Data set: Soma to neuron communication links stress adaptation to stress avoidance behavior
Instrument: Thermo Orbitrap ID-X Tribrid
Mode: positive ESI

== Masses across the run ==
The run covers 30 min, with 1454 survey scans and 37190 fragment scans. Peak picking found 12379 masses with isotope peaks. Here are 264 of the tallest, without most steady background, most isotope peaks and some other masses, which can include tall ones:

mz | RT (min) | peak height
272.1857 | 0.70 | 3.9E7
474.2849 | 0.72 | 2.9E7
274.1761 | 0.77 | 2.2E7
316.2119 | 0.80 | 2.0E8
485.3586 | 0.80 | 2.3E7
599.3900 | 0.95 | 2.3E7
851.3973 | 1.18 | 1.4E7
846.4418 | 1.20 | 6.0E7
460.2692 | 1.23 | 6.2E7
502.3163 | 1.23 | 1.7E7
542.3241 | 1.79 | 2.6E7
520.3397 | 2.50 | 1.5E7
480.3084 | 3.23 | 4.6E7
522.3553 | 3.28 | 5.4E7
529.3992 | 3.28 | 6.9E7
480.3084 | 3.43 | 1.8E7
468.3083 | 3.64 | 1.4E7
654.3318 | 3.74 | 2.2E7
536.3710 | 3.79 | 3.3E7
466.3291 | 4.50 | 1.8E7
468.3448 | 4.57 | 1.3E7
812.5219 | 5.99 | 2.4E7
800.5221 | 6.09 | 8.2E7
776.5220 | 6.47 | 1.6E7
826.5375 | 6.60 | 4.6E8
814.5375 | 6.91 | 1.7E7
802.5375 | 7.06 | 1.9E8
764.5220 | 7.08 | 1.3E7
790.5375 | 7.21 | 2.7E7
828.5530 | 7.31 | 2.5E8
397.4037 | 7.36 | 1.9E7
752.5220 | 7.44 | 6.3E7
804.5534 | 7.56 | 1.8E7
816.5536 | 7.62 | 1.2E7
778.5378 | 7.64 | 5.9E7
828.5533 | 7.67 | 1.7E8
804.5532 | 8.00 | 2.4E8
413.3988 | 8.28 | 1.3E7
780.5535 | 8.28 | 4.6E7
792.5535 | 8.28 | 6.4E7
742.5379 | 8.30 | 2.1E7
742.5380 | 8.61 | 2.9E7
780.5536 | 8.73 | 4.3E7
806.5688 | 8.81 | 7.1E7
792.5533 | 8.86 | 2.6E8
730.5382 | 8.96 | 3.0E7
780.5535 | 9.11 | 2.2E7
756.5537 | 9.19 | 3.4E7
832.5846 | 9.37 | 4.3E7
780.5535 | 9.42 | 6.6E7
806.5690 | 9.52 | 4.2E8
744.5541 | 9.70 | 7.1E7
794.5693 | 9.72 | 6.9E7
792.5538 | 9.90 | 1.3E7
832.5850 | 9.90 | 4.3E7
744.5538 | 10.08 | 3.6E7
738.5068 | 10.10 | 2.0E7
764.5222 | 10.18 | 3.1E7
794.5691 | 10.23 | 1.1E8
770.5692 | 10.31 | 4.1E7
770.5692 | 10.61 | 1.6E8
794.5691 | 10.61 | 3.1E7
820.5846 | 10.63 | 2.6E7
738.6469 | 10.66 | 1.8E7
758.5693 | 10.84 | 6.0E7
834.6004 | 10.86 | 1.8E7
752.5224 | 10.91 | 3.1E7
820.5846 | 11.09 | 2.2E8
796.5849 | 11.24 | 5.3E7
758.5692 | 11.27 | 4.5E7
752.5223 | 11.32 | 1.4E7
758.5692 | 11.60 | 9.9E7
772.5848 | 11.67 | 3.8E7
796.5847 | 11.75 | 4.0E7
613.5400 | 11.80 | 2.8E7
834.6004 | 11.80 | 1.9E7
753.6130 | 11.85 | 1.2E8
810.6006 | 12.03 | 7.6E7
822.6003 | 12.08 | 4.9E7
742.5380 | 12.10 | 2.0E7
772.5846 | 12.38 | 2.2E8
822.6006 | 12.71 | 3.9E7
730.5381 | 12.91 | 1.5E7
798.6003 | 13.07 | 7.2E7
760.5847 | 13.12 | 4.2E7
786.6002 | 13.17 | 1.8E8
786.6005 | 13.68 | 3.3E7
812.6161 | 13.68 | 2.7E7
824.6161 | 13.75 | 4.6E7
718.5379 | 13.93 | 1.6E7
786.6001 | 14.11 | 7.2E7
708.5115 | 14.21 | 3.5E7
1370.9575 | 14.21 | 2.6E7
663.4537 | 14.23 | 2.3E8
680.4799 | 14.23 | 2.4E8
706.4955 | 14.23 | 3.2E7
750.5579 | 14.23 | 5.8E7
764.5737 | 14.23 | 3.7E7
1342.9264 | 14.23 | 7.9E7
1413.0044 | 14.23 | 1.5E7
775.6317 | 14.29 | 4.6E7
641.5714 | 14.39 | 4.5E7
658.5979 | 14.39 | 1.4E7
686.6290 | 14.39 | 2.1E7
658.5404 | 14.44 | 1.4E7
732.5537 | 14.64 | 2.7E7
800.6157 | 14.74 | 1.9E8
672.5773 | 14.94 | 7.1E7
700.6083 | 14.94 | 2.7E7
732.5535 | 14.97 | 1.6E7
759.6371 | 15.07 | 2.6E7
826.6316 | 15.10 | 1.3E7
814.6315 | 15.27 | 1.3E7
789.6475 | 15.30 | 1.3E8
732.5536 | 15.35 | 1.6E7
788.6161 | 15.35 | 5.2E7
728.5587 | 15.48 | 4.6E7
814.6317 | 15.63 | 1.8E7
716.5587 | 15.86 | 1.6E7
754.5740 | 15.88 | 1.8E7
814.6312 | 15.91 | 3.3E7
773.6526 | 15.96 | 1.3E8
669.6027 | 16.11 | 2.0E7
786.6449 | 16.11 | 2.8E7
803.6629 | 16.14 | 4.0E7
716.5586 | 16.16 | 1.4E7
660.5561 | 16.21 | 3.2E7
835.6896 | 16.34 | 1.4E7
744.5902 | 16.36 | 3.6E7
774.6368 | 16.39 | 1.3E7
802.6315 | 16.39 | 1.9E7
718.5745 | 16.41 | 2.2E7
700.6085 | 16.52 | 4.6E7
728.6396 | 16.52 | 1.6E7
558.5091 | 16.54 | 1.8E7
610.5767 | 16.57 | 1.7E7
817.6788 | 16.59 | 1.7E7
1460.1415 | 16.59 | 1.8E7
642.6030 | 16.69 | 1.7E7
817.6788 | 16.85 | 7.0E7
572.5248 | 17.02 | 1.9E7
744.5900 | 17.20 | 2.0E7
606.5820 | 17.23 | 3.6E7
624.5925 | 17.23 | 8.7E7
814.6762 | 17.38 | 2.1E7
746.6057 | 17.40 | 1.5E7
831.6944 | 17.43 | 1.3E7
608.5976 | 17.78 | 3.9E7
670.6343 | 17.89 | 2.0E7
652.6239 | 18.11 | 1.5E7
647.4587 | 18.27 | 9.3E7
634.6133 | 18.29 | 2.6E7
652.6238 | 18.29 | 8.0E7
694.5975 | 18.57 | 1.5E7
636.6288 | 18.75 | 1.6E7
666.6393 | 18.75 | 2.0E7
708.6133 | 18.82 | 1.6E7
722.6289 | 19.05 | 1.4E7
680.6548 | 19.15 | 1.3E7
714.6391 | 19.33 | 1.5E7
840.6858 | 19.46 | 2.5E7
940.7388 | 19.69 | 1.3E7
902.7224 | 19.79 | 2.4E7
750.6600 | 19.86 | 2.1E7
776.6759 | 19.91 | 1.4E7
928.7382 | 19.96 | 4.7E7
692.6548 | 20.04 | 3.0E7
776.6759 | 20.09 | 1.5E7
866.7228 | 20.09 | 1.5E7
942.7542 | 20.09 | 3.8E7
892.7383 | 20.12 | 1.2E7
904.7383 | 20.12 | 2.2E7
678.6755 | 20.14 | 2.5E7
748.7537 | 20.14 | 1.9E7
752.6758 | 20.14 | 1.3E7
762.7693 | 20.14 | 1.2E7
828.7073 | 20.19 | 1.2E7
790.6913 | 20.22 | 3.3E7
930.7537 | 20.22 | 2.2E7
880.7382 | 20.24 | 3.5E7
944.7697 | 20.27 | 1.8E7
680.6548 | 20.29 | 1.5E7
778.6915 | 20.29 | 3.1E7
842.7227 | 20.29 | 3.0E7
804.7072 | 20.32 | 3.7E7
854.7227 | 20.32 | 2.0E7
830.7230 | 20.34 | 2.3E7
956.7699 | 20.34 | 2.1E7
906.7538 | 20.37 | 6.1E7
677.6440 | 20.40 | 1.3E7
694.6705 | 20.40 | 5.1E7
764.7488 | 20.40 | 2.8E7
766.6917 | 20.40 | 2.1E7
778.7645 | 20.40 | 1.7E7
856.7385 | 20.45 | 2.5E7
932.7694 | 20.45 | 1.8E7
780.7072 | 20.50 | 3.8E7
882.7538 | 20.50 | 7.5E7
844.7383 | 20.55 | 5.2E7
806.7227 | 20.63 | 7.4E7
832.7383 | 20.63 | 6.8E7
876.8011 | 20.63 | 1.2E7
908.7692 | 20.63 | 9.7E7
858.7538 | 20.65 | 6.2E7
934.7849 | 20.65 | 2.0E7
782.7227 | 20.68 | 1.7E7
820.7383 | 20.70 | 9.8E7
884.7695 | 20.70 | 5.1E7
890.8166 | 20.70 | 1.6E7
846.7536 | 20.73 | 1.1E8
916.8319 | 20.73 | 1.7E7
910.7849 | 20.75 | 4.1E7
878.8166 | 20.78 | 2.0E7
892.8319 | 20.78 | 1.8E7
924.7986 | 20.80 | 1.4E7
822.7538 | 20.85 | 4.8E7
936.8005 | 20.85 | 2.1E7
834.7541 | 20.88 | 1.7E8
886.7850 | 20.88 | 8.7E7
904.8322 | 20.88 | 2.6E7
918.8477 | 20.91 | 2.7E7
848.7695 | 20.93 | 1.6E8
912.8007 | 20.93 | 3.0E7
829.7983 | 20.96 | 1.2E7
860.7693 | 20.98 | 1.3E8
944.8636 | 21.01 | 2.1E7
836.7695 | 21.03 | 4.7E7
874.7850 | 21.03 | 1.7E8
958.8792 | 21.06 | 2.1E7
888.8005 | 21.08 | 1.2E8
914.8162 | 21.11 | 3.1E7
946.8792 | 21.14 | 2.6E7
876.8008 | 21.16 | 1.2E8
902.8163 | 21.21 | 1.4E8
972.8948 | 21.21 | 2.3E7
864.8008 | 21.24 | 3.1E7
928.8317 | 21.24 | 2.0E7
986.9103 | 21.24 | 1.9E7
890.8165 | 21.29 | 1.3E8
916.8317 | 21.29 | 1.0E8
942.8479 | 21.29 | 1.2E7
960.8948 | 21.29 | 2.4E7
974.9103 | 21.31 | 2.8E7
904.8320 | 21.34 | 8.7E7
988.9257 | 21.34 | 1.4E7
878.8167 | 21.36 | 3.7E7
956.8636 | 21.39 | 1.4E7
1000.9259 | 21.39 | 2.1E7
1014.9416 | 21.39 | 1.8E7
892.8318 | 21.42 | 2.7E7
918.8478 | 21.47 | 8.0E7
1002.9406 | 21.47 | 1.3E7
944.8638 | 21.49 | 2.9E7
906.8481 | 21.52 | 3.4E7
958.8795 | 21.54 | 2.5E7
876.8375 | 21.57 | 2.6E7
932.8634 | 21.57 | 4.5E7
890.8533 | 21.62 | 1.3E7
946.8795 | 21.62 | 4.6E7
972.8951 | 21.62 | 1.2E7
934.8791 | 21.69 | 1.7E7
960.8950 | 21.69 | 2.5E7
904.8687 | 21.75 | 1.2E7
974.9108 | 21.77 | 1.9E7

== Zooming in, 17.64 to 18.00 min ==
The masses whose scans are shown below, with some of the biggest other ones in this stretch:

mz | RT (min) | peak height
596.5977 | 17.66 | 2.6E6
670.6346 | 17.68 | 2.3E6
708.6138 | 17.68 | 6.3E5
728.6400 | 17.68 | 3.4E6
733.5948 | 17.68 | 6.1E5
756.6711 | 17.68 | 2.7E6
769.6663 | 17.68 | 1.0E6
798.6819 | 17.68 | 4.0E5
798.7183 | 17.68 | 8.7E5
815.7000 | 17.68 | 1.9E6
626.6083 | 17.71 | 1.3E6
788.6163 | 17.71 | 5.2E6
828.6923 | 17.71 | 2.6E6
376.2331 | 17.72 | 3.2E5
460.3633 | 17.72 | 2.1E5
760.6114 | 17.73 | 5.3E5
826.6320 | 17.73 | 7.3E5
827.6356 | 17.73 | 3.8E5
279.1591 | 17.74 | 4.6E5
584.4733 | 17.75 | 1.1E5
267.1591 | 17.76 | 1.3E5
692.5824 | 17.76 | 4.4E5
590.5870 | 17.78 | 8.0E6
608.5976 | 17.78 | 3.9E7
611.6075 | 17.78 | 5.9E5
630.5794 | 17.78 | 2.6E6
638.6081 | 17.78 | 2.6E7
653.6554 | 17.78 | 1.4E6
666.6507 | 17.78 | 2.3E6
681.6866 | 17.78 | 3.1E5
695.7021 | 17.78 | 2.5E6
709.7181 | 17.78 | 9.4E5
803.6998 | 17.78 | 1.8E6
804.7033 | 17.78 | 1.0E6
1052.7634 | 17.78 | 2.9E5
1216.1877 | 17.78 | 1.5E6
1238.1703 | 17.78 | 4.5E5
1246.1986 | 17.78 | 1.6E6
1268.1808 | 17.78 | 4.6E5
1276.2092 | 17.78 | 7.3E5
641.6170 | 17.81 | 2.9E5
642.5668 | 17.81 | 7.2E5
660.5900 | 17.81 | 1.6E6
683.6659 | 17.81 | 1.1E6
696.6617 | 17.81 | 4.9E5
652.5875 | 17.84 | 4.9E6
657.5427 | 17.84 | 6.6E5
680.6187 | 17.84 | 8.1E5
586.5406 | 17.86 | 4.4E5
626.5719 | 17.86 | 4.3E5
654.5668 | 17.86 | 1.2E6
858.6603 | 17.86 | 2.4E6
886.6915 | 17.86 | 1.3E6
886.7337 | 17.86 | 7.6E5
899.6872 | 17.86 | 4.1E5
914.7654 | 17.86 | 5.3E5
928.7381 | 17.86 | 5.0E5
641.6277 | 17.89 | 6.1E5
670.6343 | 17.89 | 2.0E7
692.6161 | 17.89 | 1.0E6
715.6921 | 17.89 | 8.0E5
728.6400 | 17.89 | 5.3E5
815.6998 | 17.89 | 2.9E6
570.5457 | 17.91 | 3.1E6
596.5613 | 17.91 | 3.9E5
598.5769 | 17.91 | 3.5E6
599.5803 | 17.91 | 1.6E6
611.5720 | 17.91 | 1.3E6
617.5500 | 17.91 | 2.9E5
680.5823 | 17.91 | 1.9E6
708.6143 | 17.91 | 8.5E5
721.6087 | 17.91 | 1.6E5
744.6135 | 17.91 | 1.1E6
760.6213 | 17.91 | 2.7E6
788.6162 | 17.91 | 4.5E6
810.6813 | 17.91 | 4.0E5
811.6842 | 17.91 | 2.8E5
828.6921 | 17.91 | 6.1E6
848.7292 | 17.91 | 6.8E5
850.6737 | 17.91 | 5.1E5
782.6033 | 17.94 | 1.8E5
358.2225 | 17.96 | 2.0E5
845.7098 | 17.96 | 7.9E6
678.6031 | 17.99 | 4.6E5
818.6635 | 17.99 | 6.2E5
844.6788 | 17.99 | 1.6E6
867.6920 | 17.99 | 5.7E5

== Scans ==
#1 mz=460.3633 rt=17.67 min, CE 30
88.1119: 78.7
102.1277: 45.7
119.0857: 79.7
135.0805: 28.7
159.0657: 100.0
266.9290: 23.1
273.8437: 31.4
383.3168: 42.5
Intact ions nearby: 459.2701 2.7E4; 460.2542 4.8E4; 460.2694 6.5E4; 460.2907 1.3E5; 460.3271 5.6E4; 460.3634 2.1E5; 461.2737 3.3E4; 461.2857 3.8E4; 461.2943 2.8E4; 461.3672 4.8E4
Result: Composition C25H50NO6+; not identified further. Estimated probability 0.96.
Annotated peaks:
- 119.0857 C9H11+
- 135.0805 C9H11O+
- 159.0657 C7H11O4+

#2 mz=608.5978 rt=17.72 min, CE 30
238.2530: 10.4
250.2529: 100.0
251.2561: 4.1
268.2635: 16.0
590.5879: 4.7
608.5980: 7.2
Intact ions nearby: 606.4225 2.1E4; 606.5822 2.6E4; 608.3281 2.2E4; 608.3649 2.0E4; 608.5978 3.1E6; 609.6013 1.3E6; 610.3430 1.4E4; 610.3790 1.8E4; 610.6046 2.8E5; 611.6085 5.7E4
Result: Composition C39H78NO3+; not identified further. Estimated probability 1.00. Likely class: Sphingolipids.
Annotated peaks:
- 238.2530 C16H32N+
- 250.2529 C17H32N+
- 268.2635 C17H34NO+
- 608.5980 precursor

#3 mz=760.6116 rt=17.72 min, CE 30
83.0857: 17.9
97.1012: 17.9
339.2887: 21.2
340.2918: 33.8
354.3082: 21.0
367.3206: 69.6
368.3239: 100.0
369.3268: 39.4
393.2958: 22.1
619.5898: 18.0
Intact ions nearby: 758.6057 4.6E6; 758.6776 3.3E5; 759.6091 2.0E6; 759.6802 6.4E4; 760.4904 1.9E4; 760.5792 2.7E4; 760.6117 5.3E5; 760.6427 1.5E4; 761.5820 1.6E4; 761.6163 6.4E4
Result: Fragments with one fitting formula: 97.1012 C7H13+, 83.0857 C6H11+. No formula scored well. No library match.

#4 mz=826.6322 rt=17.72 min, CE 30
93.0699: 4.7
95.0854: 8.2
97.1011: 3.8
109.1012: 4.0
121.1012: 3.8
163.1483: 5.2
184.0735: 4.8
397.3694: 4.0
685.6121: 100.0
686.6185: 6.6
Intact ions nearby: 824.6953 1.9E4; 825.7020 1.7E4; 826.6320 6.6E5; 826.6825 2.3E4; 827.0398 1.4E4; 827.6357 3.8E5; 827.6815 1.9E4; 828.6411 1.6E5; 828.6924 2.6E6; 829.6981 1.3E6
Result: [M+H]+ of PE 42:3, C47H88NO8P (rule-based lipid annotation).
Annotated peaks:
- 93.0699 C7H9+
- 95.0854 C7H11+
- 163.1483 C12H19+
- 685.6121 C45H81O4+

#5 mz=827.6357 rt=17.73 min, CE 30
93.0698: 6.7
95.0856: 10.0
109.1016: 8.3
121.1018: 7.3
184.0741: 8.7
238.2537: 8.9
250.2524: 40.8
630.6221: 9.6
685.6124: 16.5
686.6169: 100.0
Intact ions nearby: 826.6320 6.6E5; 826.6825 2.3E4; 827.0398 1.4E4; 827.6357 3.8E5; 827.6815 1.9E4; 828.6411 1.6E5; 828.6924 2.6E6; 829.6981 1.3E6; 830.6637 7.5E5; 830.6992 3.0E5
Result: Composition C47H89NO8P+; not identified further. What was isolated is the M+1 isotope of that ion.

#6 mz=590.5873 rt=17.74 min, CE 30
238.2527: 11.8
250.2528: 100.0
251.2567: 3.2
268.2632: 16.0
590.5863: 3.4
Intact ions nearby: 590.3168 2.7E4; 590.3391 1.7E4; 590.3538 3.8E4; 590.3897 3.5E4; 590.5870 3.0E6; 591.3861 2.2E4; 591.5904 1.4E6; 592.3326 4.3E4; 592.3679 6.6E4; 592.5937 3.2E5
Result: Appears at about the same time as scan 2, and together they fit one molecule, C39H77NO3, as [M+H]+ there and [M+H-H2O]+ here. That would make the ion C39H76NO2+.
Annotated peaks:
- 238.2527 C16H32N+
- 250.2528 C17H32N+
- 268.2632 C17H34NO+
- 590.5863 precursor

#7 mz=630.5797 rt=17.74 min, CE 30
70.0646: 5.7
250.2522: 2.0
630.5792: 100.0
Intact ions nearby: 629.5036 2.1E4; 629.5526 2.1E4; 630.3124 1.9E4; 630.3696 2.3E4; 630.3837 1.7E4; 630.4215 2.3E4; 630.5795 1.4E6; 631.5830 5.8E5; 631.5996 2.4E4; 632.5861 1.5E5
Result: Appears at about the same time as scan 2, and the two masses fit one molecule, C39H77NO3, as [M+H]+ there and [M+Na]+ here. [M+Na]+ of Cer 39:1;O2, C39H77NO3. Another ion of the same compound would help confirm this. Estimated probability 0.92.
Annotated peaks:
- 70.0646 C4H8N+
- 250.2522 C17H32N+
- 630.5792 precursor

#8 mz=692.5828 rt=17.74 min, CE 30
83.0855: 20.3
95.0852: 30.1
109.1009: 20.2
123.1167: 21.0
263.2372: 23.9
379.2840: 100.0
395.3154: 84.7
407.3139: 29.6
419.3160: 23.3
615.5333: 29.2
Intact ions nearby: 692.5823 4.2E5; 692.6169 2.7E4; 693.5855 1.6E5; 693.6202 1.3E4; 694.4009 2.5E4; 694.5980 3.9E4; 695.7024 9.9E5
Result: Composition C42H78NO6+; not identified further. Estimated probability 0.92. Likely class: Glycerolipids.
Annotated peaks:
- 83.0855 C6H11+
- 95.0852 C7H11+
- 109.1009 C8H13+
- 123.1167 C9H15+
- 263.2372 C18H31O+
- 379.2840 C23H39O4+
- 395.3154 C24H43O4+
- 407.3139 C25H43O4+
- 419.3160 C26H43O4+
- 615.5333 C40H71O4+ (loss of C2H7NO2)

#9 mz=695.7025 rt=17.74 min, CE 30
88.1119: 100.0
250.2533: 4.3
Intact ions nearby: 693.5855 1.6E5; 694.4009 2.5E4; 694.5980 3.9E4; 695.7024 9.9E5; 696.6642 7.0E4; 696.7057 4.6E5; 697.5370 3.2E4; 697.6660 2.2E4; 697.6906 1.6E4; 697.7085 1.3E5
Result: Tentative formulas, best first: C44H91N2O3+, score 0.72. Top candidate: [M+H]+ of C44H90N2O3. If C44H91N2O3+: fragment formulas: 250.2533 C17H32N+, 88.1119 C5H14N+. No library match.

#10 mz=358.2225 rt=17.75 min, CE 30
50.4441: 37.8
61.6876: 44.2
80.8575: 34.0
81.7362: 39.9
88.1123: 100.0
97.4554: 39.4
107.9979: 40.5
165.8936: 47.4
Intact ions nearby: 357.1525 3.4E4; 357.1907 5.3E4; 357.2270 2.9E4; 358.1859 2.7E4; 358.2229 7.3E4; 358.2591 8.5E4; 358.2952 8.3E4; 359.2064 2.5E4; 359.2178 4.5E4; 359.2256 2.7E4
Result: Ion formula probably C18H32NO6+. Another ion of the same compound would help confirm this. Some main peaks are unassigned, so the spectrum may be mixed. The spectrum may be mixed.

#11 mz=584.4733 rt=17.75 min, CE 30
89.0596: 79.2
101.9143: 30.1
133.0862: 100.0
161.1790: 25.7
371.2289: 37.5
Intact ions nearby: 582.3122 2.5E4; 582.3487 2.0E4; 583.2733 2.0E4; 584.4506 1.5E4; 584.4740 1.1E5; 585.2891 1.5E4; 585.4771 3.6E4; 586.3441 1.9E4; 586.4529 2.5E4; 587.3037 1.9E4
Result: C30H66NO9+; most likely C30H62O9 as [M+NH4]+. No structure assigned. Estimated probability 0.72.
Chance of each structure for C30H62O9 [M+NH4]+:
- 0.29 CCCCCCCCCCCCCCOCCOCCOCCOCCOCCOCCOCCOCCO
- 0.04 CCCCCCCCOCCOCCOCCOCCOCCOCCOCCOCCOCCCCCC
- 0.04 CCCCCCCOCCOCCOCCOCCOCCOCCOCCOCCOCCCCCCC
- 0.63 none of these
Annotated peaks:
- 89.0596 C4H9O2+
- 133.0862 C6H13O3+

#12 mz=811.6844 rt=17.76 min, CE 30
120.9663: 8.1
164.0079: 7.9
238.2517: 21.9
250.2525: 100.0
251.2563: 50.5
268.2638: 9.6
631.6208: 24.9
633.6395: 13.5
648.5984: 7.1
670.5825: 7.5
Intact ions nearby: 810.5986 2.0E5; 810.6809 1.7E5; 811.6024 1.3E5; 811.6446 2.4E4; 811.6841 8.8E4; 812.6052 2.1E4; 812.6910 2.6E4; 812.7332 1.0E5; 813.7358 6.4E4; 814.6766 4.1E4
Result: Likely the lipid HexCer 42:2;O2 (C48H91NO8, [M+H]+). What was isolated is the M+1 isotope of that ion. Estimated probability 0.90. The spectrum may be mixed.

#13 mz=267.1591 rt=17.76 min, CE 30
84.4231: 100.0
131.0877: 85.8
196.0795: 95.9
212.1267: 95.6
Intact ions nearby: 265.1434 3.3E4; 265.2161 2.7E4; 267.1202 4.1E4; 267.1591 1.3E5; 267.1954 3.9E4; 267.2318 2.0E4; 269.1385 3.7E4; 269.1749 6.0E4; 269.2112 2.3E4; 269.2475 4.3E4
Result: Ion formula probably C15H23O4+. A better scan would help confirm this. Some main peaks are unassigned, so the spectrum may be mixed.

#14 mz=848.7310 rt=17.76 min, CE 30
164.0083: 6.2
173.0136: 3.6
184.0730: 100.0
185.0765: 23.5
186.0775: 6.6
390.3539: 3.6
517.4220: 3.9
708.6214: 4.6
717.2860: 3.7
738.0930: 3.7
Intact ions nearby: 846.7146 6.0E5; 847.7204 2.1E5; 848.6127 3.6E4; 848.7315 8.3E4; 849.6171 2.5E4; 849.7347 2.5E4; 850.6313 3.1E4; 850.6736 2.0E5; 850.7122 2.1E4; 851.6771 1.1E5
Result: Ion formula probably C48H100N2O7P+. What was isolated is the M+1 isotope of that ion. Estimated probability 0.81.

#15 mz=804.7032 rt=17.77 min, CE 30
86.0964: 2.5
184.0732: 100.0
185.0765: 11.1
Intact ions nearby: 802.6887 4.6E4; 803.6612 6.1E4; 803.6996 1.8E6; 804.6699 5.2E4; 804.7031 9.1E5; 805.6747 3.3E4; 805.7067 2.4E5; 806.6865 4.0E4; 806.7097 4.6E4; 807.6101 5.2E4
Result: [M+H]+ of SM 41:0;O2, C46H95N2O6P. What was isolated is the M+1 isotope of that ion. Estimated probability 0.92.

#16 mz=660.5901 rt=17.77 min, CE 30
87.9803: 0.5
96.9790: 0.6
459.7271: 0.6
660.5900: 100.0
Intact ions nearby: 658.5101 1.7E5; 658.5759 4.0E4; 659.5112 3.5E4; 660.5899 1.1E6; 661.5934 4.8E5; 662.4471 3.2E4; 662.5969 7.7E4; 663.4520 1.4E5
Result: Composition C40H79NNaO4+; not identified further. Another ion of the same compound would help confirm this.

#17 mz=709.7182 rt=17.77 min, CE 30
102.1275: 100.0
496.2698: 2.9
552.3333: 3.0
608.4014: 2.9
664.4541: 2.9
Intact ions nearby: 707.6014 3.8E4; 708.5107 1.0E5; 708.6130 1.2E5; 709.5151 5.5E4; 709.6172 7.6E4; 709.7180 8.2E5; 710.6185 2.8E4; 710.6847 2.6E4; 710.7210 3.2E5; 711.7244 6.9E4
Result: Fragments with one fitting formula: 102.1275 C6H16N+. Tentative formulas, best first: C45H93N2O3+, score 0.35. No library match.

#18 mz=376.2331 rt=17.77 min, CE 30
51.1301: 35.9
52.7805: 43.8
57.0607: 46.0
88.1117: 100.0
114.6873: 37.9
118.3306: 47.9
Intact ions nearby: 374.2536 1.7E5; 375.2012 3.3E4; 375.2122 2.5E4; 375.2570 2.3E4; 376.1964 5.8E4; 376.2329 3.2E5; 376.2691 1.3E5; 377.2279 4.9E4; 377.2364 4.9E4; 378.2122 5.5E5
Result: Ion formula probably C18H34NO7+. A better scan would help confirm this. Some main peaks are unassigned, so the spectrum may be mixed.

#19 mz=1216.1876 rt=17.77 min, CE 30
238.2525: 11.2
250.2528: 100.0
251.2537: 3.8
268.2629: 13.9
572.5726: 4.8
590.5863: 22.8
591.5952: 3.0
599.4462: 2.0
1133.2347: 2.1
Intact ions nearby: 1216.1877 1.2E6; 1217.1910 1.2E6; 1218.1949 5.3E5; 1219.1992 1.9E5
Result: Elutes with scan 2, and together they fit one molecule, C39H77NO3, as [M+H]+ there and [2M+H]+ here. That would make the ion C78H155N2O6+.
Annotated peaks:
- 238.2525 C16H32N+
- 250.2528 C17H32N+
- 268.2629 C17H34NO+

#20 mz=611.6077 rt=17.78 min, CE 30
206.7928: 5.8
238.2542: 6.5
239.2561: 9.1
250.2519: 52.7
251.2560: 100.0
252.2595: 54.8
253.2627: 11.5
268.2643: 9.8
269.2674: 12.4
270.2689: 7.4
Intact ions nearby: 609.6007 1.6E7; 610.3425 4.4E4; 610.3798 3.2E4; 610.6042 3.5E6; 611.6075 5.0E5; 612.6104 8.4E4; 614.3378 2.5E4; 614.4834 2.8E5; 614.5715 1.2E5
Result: Ion formula probably C38H79N2O3+. Some main peaks are unassigned, so the spectrum may be mixed.

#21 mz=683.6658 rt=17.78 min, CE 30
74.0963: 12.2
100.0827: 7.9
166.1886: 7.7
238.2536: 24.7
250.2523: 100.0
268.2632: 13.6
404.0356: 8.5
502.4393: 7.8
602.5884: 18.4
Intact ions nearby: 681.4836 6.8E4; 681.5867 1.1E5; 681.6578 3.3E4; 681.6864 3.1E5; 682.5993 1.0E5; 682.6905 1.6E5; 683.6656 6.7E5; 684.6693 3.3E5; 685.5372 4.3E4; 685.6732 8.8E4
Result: Likely the lipid Cer 42:1;O3 (C42H83NO4, [M+NH4]+). Estimated probability 0.78.
Annotated peaks:
- 74.0963 C4H12N+
- 250.2523 C17H32N+
- 268.2632 C17H34NO+

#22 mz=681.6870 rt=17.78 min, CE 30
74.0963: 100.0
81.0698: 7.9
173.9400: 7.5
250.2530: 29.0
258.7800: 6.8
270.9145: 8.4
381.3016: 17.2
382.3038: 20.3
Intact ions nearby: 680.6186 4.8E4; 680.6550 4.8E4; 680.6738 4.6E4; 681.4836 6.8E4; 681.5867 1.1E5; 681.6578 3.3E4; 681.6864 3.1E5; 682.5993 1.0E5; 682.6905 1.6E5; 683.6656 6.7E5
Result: Tentative formulas, best first: C43H89N2O3+, score 0.65. Top candidate: [M+H]+ of C43H88N2O3. If C43H89N2O3+: assigned product ions: 250.2530 C17H32N+, 81.0698 C6H9+, 74.0963 C4H12N+. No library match.

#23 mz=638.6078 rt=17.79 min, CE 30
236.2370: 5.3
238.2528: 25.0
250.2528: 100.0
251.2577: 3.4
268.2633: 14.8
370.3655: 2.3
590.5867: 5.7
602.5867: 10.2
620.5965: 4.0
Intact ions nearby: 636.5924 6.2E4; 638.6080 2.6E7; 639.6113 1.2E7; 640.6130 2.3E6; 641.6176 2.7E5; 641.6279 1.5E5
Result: Likely the lipid Cer 40:1;O3 (C40H79NO4, [M+H]+). Estimated probability 0.88.
Annotated peaks:
- 236.2370 C16H30N+
- 238.2528 C16H32N+
- 250.2528 C17H32N+
- 268.2633 C17H34NO+
- 590.5867 C39H76NO2+ (loss of CH4O2)
- 602.5867 C40H76NO2+ (loss of 2 H2O)

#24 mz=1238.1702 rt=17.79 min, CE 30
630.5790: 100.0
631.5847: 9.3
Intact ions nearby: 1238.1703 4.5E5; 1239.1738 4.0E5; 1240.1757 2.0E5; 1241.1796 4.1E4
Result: Elutes with scan 7, and together they fit one molecule, C39H77NO3, as [M+Na]+ there and [2M+Na]+ here. So this ion is probably C78H154N2NaO6+.

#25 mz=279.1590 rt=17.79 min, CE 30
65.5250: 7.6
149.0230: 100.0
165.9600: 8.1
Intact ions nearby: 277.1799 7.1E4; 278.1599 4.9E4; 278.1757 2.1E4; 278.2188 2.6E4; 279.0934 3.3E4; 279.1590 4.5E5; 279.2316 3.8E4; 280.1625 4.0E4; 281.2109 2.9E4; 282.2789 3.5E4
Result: C16H23O4+; most likely C16H22O4 as [M+H]+. No structure assigned. Estimated probability 0.89. Likely class: Benzene and substituted derivatives. A better scan would help confirm this.
Annotated peaks:
- 149.0230 C8H5O3+

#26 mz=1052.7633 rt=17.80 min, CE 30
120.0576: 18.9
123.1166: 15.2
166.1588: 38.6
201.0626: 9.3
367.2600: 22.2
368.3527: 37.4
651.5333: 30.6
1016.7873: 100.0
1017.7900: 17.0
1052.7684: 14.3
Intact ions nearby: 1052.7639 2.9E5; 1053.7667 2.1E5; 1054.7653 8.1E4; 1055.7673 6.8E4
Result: Precursor loses HCl to 1016.7873. Fragments with one fitting formula: 166.1588 C11H20N+, 123.1166 C9H15+. No formula scored well. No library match.

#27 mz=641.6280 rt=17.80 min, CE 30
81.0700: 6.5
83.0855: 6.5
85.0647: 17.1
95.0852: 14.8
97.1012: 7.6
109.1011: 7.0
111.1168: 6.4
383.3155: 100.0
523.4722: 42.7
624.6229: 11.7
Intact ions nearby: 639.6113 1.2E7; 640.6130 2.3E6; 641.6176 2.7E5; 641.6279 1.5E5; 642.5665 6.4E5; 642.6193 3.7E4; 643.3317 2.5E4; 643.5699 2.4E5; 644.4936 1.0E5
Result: Fragments with one fitting formula: 111.1168 C8H15+, 109.1011 C8H13+, 97.1012 C7H13+, 95.0852 C7H11+, 85.0647 C5H9O+, 83.0855 C6H11+, 81.0700 C6H9+. No formula scored well. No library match. The spectrum may be mixed.

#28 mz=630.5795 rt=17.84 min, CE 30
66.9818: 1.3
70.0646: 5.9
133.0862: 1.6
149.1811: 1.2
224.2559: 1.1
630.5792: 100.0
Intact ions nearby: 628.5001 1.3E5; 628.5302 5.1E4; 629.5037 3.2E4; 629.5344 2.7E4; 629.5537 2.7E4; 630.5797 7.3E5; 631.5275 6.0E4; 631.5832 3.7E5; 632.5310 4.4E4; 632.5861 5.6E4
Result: Appears at about the same time as scan 2, and the two masses fit one molecule, C39H77NO3, as [M+H]+ there and [M+Na]+ here. [M+Na]+ of Cer 39:1;O2, C39H77NO3. Another ion of the same compound would help confirm this. Estimated probability 0.92.
Annotated peaks:
- 70.0646 C4H8N+
- 630.5792 precursor

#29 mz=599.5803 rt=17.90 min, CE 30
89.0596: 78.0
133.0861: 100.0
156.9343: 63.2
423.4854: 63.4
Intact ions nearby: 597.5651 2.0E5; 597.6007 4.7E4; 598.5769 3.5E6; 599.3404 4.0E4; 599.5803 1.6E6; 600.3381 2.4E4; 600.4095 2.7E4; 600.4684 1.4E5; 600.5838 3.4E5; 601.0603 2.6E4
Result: Ion formula probably C37H76NO4+.

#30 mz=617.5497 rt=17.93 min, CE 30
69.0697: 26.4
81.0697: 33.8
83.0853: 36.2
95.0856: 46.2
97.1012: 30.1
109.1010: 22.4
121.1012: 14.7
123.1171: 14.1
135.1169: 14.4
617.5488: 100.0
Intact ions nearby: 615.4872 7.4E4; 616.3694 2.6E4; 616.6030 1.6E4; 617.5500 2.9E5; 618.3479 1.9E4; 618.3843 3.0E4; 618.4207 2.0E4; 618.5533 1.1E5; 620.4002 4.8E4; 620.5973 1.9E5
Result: Composition C40H73O4+; not identified further. Estimated probability 0.99.
Annotated peaks:
- 69.0697 C5H9+
- 81.0697 C6H9+
- 83.0853 C6H11+
- 95.0856 C7H11+
- 97.1012 C7H13+
- 109.1010 C8H13+
- 121.1012 C9H13+
- 123.1171 C9H15+
- 135.1169 C10H15+
- 617.5488 precursor

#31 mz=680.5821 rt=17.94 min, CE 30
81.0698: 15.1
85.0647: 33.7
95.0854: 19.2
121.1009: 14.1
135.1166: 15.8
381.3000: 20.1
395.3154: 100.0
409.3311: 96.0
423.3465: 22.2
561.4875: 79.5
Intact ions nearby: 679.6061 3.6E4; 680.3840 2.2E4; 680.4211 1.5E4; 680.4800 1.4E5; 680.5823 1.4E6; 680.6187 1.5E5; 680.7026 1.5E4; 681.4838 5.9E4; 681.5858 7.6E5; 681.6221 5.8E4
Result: Composition C41H78NO6+; not identified further. Estimated probability 0.97. Likely class: Glycerolipids.
Annotated peaks:
- 81.0698 C6H9+
- 85.0647 C5H9O+
- 95.0854 C7H11+
- 121.1009 C9H13+
- 135.1166 C10H15+
- 381.3000 C23H41O4+
- 395.3154 C24H43O4+
- 409.3311 C25H45O4+
- 423.3465 C26H47O4+
- 561.4875 C36H65O4+

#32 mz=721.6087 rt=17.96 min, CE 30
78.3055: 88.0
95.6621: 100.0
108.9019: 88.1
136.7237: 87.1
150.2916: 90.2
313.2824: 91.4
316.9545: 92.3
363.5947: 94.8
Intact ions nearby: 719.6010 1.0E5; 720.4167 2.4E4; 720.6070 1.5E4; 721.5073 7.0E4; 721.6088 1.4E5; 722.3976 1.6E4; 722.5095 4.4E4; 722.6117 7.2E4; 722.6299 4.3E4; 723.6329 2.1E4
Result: Ion formula probably C43H81N2O6+. Another ion of the same compound would help confirm this. Some main peaks are unassigned, so the spectrum may be mixed.

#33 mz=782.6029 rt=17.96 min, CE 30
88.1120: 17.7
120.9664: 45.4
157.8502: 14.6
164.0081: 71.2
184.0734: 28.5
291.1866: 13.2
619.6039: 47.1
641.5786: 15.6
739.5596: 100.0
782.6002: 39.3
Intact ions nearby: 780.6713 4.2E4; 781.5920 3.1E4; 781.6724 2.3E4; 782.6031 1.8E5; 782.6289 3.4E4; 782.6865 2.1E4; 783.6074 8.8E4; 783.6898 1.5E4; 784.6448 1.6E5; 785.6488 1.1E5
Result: Composition C43H86NNaO7P+; not identified further. Estimated probability 0.96. Likely class: Glycerophospholipids.
Annotated peaks:
- 88.1120 C5H14N+
- 164.0081 C2H8NNaO4P+
- 739.5596 C41H81NaO7P+ (loss of C2H5N)
- 782.6002 precursor

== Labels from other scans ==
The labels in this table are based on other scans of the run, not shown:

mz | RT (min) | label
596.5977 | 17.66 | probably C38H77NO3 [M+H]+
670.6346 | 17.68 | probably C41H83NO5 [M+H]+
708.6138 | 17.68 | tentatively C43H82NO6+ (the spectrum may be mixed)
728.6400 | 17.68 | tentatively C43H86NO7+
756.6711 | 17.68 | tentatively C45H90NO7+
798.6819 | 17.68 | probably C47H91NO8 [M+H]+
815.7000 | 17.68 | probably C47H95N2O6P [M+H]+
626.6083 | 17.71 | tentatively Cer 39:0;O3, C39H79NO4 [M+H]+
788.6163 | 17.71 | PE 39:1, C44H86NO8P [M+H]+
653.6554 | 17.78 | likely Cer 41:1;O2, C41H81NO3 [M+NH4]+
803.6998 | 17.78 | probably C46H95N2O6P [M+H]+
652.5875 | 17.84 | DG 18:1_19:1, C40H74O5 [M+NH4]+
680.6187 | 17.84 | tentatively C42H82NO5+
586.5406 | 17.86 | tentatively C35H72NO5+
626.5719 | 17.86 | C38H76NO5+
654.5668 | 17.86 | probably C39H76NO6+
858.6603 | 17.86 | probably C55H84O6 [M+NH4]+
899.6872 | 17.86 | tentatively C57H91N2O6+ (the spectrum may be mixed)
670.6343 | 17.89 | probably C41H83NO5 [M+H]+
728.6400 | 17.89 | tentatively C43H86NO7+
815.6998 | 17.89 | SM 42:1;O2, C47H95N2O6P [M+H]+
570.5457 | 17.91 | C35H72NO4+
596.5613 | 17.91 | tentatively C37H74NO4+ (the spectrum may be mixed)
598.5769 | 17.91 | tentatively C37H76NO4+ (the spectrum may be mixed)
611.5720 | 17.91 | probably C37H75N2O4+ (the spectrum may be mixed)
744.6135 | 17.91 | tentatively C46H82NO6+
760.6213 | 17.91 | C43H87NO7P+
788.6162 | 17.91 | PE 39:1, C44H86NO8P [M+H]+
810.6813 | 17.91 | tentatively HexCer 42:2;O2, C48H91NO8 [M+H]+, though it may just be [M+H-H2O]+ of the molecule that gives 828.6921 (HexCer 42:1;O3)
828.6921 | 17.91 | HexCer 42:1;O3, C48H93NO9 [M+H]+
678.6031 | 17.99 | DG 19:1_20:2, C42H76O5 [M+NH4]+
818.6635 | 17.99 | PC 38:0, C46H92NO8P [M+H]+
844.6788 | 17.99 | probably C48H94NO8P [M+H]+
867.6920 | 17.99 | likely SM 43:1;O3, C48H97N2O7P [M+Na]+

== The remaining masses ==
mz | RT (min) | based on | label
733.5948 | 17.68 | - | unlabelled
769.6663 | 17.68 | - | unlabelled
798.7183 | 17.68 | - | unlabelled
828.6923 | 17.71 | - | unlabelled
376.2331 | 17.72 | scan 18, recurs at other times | tentatively C18H34NO7+ (the spectrum may be mixed) (perhaps background, or a peak's tail)
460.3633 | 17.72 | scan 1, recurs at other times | C25H50NO6+ (perhaps background, or a peak's tail)
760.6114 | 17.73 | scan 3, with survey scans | probably an isotope peak of 758.6057
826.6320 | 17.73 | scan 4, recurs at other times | PE 42:3, C47H88NO8P [M+H]+ (perhaps background, or a peak's tail)
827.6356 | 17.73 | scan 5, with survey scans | probably an isotope peak of 826.6320
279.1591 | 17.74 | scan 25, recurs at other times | probably C16H22O4 [M+H]+ (perhaps background, or a peak's tail)
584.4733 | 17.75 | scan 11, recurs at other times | probably C30H62O9 [M+NH4]+ (perhaps background, or a peak's tail)
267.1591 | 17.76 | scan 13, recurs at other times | tentatively C15H23O4+ (the spectrum may be mixed) (perhaps background, or a peak's tail)
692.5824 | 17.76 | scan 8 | C42H78NO6+
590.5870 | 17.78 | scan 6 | C39H76NO2+
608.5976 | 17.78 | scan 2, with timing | probably [M+H]+ of the molecule that gives 630.5794 (likely Cer 39:1;O2)
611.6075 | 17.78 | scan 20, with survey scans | probably an isotope peak of 608.5976, and not the ion that its scan alone suggests
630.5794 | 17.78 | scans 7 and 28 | likely Cer 39:1;O2, C39H77NO3 [M+Na]+
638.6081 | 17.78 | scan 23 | likely Cer 40:1;O3, C40H79NO4 [M+H]+
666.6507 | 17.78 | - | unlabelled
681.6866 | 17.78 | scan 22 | unlabelled
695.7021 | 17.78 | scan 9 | unlabelled
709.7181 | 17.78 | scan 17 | unlabelled
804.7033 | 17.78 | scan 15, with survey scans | probably an isotope peak of 803.6998
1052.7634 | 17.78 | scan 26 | unlabelled
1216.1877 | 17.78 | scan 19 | tentatively C78H155N2O6+
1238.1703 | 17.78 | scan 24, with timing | probably [2M+Na]+ of the molecule that gives 630.5794 (likely Cer 39:1;O2)
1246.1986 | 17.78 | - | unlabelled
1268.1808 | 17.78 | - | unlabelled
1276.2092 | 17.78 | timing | probably [2M+H]+ of the molecule that gives 638.6081 (likely Cer 40:1;O3)
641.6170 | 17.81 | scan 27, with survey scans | probably an isotope peak of 638.6081
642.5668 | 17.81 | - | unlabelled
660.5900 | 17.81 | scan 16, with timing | probably [M+Na]+ of the molecule that gives 638.6081 (likely Cer 40:1;O3)
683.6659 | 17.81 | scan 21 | likely Cer 42:1;O3, C42H83NO4 [M+NH4]+
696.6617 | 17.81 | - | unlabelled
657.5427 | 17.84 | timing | probably [M+Na]+ of the molecule that gives 652.5875 (DG 18:1_19:1)
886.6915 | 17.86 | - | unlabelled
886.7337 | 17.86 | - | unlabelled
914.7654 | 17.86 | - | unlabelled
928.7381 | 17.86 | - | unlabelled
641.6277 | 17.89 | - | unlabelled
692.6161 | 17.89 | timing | probably [M+Na]+ of the molecule that gives 670.6343 (C41H83NO5)
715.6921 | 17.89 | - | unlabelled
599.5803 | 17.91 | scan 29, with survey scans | probably an isotope peak of 598.5769
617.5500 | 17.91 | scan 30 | C40H73O4+
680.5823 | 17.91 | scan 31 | C41H78NO6+
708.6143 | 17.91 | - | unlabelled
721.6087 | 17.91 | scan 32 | tentatively C43H81N2O6+ (the spectrum may be mixed)
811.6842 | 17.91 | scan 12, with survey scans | probably an isotope peak of 810.6813
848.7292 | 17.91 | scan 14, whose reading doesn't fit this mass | unlabelled
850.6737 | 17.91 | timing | probably [M+Na]+ of the molecule that gives 828.6921 (HexCer 42:1;O3)
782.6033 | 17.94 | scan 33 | C43H86NNaO7P+
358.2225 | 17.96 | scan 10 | tentatively C18H32NO6+ (the spectrum may be mixed)
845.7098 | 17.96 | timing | probably [M+H]+ of the molecule that gives 867.6920 (likely SM 43:1;O3)

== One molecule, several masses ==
- At 17.78 min, 3 masses probably come from one molecule, likely Cer 40:1;O3 (C40H79NO4): 638.6081 [M+H]+, 660.5900 [M+Na]+ and 1276.2092 [2M+H]+.
- At 17.78 min, 3 masses probably come from one molecule, likely Cer 39:1;O2 (C39H77NO3): 630.5794 [M+Na]+, 608.5976 [M+H]+ and 1238.1703 [2M+Na]+.
- At 17.84 min, 2 masses probably come from one molecule, DG 18:1_19:1 (C40H74O5): 652.5875 [M+NH4]+ and 657.5427 [M+Na]+.
- At 17.89 min, 2 masses probably come from one molecule, C41H83NO5: 670.6343 [M+H]+ and 692.6161 [M+Na]+.
- At 17.91 min, 2 masses probably come from one molecule, HexCer 42:1;O3 (C48H93NO9): 828.6921 [M+H]+ and 850.6737 [M+Na]+.
- At 17.99 min, 2 masses probably come from one molecule, likely SM 43:1;O3 (C48H97N2O7P): 867.6920 [M+Na]+ and 845.7098 [M+H]+.